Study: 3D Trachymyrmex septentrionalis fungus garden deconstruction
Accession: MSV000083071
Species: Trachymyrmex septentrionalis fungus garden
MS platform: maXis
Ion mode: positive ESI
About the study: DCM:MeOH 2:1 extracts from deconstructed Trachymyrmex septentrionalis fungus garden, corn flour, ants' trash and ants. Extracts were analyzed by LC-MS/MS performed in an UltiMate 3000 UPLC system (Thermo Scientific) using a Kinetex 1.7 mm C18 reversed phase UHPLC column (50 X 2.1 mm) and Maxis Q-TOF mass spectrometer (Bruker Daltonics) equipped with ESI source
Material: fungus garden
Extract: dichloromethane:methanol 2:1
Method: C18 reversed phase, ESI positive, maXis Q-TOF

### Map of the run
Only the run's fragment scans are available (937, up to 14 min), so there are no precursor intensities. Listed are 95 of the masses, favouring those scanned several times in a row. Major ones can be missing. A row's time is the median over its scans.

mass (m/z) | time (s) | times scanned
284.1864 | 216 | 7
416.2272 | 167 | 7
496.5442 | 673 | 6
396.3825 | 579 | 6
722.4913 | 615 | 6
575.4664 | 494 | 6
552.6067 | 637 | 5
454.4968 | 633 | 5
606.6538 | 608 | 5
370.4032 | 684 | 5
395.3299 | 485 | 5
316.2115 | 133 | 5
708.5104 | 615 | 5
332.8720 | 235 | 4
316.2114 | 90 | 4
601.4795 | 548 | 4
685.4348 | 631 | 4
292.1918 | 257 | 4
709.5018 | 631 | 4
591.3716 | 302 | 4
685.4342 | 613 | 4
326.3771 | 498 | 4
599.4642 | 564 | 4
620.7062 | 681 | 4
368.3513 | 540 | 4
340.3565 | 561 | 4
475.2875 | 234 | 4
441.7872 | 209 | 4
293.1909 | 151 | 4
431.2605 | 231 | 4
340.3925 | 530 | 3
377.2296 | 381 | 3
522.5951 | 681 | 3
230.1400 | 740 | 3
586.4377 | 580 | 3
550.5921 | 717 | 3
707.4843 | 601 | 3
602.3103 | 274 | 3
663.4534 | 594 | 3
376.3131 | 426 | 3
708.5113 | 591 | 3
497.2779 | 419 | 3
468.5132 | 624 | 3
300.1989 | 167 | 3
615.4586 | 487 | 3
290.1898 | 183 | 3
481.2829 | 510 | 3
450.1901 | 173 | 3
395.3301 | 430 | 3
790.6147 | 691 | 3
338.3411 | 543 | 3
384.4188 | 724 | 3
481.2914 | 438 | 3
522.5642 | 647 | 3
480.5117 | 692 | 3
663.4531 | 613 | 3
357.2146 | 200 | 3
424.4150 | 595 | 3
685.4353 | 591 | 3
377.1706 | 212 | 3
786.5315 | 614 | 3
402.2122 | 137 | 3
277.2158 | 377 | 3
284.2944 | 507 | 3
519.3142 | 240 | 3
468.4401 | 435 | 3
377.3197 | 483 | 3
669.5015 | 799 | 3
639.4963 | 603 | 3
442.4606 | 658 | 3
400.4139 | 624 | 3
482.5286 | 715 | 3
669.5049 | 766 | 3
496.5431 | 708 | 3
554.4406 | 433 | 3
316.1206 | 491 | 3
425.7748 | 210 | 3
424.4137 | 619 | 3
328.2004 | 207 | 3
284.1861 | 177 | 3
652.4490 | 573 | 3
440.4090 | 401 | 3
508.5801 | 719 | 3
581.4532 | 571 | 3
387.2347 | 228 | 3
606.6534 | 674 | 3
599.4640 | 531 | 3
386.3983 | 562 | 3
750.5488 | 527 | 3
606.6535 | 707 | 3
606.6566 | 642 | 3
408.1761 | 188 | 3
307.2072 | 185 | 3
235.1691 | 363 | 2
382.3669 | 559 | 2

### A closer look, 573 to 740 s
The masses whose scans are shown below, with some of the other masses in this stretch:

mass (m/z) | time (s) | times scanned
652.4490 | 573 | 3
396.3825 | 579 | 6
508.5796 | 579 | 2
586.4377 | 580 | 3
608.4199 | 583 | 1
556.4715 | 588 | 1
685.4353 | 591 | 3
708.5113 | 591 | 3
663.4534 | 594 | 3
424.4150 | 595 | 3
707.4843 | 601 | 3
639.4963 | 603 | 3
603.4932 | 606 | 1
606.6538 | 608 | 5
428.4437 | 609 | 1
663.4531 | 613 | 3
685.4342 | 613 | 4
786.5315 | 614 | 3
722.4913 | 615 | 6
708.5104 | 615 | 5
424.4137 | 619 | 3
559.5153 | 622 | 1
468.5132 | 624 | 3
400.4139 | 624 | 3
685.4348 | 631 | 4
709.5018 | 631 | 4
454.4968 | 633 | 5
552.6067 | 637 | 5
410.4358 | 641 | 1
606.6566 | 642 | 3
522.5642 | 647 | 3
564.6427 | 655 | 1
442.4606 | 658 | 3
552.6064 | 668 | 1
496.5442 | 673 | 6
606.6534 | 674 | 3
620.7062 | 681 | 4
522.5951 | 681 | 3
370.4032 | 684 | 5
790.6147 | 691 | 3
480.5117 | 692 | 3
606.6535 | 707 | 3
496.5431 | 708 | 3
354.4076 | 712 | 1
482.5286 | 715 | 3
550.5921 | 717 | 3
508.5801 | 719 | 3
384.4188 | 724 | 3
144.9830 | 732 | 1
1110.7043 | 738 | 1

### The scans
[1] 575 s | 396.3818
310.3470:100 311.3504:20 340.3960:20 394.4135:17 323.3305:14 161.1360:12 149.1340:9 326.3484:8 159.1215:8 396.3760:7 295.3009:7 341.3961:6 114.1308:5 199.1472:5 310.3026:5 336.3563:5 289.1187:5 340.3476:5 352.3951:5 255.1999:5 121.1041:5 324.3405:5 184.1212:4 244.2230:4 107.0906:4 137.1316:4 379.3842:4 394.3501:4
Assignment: Tentative composition C25H50NO2+.
Assigned peaks: 352.3951 C24H50N+ (CO2 lost); 340.3960 C23H50N+ (C2O2 lost); 323.3305 C22H43O+ (C3H7NO lost); 310.3470 C21H44N+ (C4H6O2 lost); 295.3009 C20H39O+; 149.1340 C11H17+

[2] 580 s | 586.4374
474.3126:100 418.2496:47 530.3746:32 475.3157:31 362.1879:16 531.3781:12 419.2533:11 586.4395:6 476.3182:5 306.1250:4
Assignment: Likely formula C36H60NO3P ([M+H]+, ion C36H61NO3P+).
Assigned peaks: 586.4395 precursor; 530.3746 C32H53NO3P+ (C4H8 lost); 474.3126 C28H45NO3P+; 418.2496 C24H37NO3P+; 362.1879 C20H29NO3P+; 306.1250 C16H21NO3P+
Chance of each structure for C36H60NO3P [M+H]+: CCCCN(CCCC)P(=O)(Oc1ccc(C(C)(C)C)cc1C(C)(C)C)Oc1ccc(C(C)(C)C)cc1C(C)(C)C (in silico) (11%); CC(C)(C)c1cc(C(C)(C)C)c(OP(N)(=O)Oc2c(C(C)(C)C)cc(C(C)(C)C)cc2C(C)(C)C)c(C(C)(C)C)c1 (in silico) (3%); none of these (86%)

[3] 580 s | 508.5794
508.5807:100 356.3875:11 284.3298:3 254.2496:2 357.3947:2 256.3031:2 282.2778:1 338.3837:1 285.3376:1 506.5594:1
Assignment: Tentative composition C35H74N+. A better scan would help confirm this.

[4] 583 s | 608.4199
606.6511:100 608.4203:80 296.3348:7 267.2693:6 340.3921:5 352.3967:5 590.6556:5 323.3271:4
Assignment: Elutes with scan 2, and the two masses fit one molecule, C36H60NO3P, as [M+H]+ there and [M+Na]+ here. The ion is then C36H60NNaO3P+.

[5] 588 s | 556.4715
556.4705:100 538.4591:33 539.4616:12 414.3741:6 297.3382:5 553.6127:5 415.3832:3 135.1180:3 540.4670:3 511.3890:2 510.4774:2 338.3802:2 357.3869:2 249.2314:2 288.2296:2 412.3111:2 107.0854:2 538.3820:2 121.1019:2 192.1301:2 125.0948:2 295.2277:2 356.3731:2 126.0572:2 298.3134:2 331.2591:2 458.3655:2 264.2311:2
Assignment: Tentative composition C36H62NO3+.

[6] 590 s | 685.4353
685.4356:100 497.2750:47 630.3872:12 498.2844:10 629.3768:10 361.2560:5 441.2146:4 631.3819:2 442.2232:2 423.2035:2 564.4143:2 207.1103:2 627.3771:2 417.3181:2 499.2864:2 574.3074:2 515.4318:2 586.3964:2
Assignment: Tentative composition C42H63NaO4P+. This ion alone may not settle the call.

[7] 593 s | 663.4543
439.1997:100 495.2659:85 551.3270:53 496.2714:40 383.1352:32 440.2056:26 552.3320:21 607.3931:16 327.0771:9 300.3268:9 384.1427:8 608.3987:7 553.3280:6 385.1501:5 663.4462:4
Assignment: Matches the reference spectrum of Tris(2,4-di-tert-butylphenyl)phosphate. Formula C42H63O4P, ion [M+H]+, structure CC(C)(C)c1cc(C(C)(C)C)ccc1OP(=O)(Oc1ccc(C(C)(C)C)cc1C(C)(C)C)Oc1ccc(C(C)(C)C)cc1C(C)(C)C.
Assigned peaks: 607.3931 C38H56O4P+ (C4H8 lost); 551.3270 C34H48O4P+; 495.2659 C30H40O4P+; 327.0771 C18H16O4P+

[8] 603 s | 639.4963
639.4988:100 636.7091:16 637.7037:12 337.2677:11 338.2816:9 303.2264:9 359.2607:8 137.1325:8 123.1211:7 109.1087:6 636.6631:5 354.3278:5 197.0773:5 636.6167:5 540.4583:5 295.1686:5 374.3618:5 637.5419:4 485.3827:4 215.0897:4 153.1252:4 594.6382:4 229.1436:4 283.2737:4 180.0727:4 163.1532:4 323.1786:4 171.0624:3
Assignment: Tentative composition C41H67O5+.

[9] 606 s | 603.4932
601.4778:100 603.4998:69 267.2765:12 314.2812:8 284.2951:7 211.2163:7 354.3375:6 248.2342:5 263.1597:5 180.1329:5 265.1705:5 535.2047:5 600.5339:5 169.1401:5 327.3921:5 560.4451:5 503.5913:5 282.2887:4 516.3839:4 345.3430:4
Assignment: Tentative composition C38H67O5+. A better scan would help confirm this.

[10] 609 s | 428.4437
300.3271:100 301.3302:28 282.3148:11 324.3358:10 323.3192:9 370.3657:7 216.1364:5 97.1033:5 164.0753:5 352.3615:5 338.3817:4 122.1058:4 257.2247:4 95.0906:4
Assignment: Ranked ion formulas (unconfirmed): C27H58NO2+ 0.11.

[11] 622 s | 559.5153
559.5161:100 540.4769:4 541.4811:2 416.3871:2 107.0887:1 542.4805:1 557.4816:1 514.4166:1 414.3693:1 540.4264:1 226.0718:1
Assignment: Composition C34H68N2NaO2+; not identified further. This ion alone may not settle the call.

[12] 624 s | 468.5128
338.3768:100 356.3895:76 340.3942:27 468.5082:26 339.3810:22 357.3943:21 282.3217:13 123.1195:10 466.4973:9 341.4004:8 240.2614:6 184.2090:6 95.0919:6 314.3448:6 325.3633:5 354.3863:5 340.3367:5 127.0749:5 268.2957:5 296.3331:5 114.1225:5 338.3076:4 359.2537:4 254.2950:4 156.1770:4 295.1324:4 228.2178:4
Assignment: Tentative composition C31H66NO+. A better scan would help confirm this.

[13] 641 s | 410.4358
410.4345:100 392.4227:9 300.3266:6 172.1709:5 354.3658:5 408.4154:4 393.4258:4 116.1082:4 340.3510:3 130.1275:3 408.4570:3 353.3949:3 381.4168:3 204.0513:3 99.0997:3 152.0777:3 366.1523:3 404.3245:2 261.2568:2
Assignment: Tentative composition C27H56NO+.

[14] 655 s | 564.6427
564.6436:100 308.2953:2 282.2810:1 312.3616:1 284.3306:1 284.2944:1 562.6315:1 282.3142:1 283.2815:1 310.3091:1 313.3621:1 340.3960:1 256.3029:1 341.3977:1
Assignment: Composition C39H82N+; not identified further. A better scan would help confirm this.

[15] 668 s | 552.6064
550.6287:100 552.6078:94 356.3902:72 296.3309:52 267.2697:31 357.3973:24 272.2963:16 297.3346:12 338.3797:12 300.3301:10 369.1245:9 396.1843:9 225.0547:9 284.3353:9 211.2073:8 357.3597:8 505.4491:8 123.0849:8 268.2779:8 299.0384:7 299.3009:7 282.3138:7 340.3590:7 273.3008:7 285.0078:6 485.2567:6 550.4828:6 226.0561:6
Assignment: Tentative composition C37H78NO+.
Assigned peaks: 552.6078 precursor; 356.3902 C23H50NO+; 340.3590 C22H46NO+; 338.3797 C23H48N+; 296.3309 C20H42N+; 272.2963 C17H38NO+; 267.2697 C18H35O+; 211.2073 C14H27O+

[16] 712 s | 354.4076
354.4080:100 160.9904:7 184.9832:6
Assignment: Tentative composition C24H52N+. A better scan would help confirm this.

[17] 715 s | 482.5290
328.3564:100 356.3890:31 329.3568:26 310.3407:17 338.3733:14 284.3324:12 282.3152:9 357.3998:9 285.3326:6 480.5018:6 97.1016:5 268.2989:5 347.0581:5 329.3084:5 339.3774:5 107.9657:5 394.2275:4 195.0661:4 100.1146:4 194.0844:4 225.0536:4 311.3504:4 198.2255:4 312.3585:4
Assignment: Composition C32H68NO+; not identified further. A better scan would help confirm this.
Assigned peaks: 356.3890 C23H50NO+; 328.3564 C21H46NO+; 284.3324 C19H42N+; 282.3152 C19H40N+; 97.1016 C7H13+

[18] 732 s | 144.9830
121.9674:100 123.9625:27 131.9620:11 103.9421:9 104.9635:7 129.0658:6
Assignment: Likely inorganic or metal-containing ion.

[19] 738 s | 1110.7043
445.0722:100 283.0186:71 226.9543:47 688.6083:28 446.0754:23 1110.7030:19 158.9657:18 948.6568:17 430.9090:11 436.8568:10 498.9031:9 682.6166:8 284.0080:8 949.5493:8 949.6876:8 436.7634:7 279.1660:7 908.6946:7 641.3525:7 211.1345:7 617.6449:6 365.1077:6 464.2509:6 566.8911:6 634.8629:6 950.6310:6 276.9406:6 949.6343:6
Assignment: Tentative composition C54H106NNaO18P+. This ion alone may not settle the call.
Assigned peaks: 1110.7030 precursor; 688.6083 C40H82NO7+; 682.6166 C43H81NNaO3+; 283.0186 C6H13NaO9P+; 211.1345 C12H19O3+

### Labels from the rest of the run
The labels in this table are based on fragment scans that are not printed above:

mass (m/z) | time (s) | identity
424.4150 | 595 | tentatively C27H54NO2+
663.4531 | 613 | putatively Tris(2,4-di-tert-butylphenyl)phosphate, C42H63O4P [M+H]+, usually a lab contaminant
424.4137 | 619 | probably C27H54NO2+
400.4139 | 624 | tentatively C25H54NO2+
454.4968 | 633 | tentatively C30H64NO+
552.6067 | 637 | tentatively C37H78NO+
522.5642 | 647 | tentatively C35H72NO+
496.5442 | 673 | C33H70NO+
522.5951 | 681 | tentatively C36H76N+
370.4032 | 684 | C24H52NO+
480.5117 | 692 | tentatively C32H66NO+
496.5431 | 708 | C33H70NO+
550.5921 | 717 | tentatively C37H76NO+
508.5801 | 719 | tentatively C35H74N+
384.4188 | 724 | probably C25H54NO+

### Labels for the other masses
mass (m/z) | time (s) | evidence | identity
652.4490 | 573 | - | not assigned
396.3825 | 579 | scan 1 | tentatively C25H50NO2+
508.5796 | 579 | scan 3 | tentatively C35H74N+
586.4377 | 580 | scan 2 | probably C36H60NO3P [M+H]+
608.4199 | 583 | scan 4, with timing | probably [M+Na]+ of the molecule that gives 586.4377 (C36H60NO3P)
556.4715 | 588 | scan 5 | tentatively C36H62NO3+
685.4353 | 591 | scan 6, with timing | probably [M+Na]+ of the molecule that gives 663.4534 (putatively Tris(2,4-di-tert-butylphenyl)phosphate), usually a lab contaminant
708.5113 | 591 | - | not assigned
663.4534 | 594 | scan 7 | putatively Tris(2,4-di-tert-butylphenyl)phosphate, C42H63O4P [M+H]+, usually a lab contaminant
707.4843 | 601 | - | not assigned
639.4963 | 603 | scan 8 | tentatively C41H67O5+
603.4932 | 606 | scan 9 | tentatively C38H67O5+
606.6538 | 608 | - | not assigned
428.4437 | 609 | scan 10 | not assigned
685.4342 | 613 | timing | probably [M+Na]+ of the molecule that gives 663.4531 (putatively Tris(2,4-di-tert-butylphenyl)phosphate), usually a lab contaminant
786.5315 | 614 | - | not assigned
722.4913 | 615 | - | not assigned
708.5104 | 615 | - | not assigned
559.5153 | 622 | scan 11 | probably C34H68N2NaO2+
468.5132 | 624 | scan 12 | tentatively C31H66NO+
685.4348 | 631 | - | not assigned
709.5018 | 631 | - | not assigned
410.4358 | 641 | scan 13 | tentatively C27H56NO+
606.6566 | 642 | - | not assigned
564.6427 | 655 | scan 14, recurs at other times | probably C39H82N+ (perhaps background, or a peak's tail)
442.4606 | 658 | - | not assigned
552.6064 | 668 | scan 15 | tentatively C37H78NO+
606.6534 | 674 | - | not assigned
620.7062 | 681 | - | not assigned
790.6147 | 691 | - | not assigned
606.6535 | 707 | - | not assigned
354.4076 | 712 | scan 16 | tentatively C24H52N+
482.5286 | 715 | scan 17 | probably C32H68NO+
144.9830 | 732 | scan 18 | probably an inorganic or metal-containing ion
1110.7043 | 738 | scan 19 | tentatively C54H106NNaO18P+

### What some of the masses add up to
- At 580 s, 2 masses probably come from one molecule, C36H60NO3P: 586.4377 [M+H]+ and 608.4199 [M+Na]+.
- At 594 s, 2 masses probably come from one molecule, putatively Tris(2,4-di-tert-butylphenyl)phosphate (C42H63O4P), usually a lab contaminant: 663.4534 [M+H]+ and 685.4353 [M+Na]+.
- At 613 s, 2 masses probably come from one molecule, putatively Tris(2,4-di-tert-butylphenyl)phosphate (C42H63O4P), usually a lab contaminant: 663.4531 [M+H]+ and 685.4342 [M+Na]+.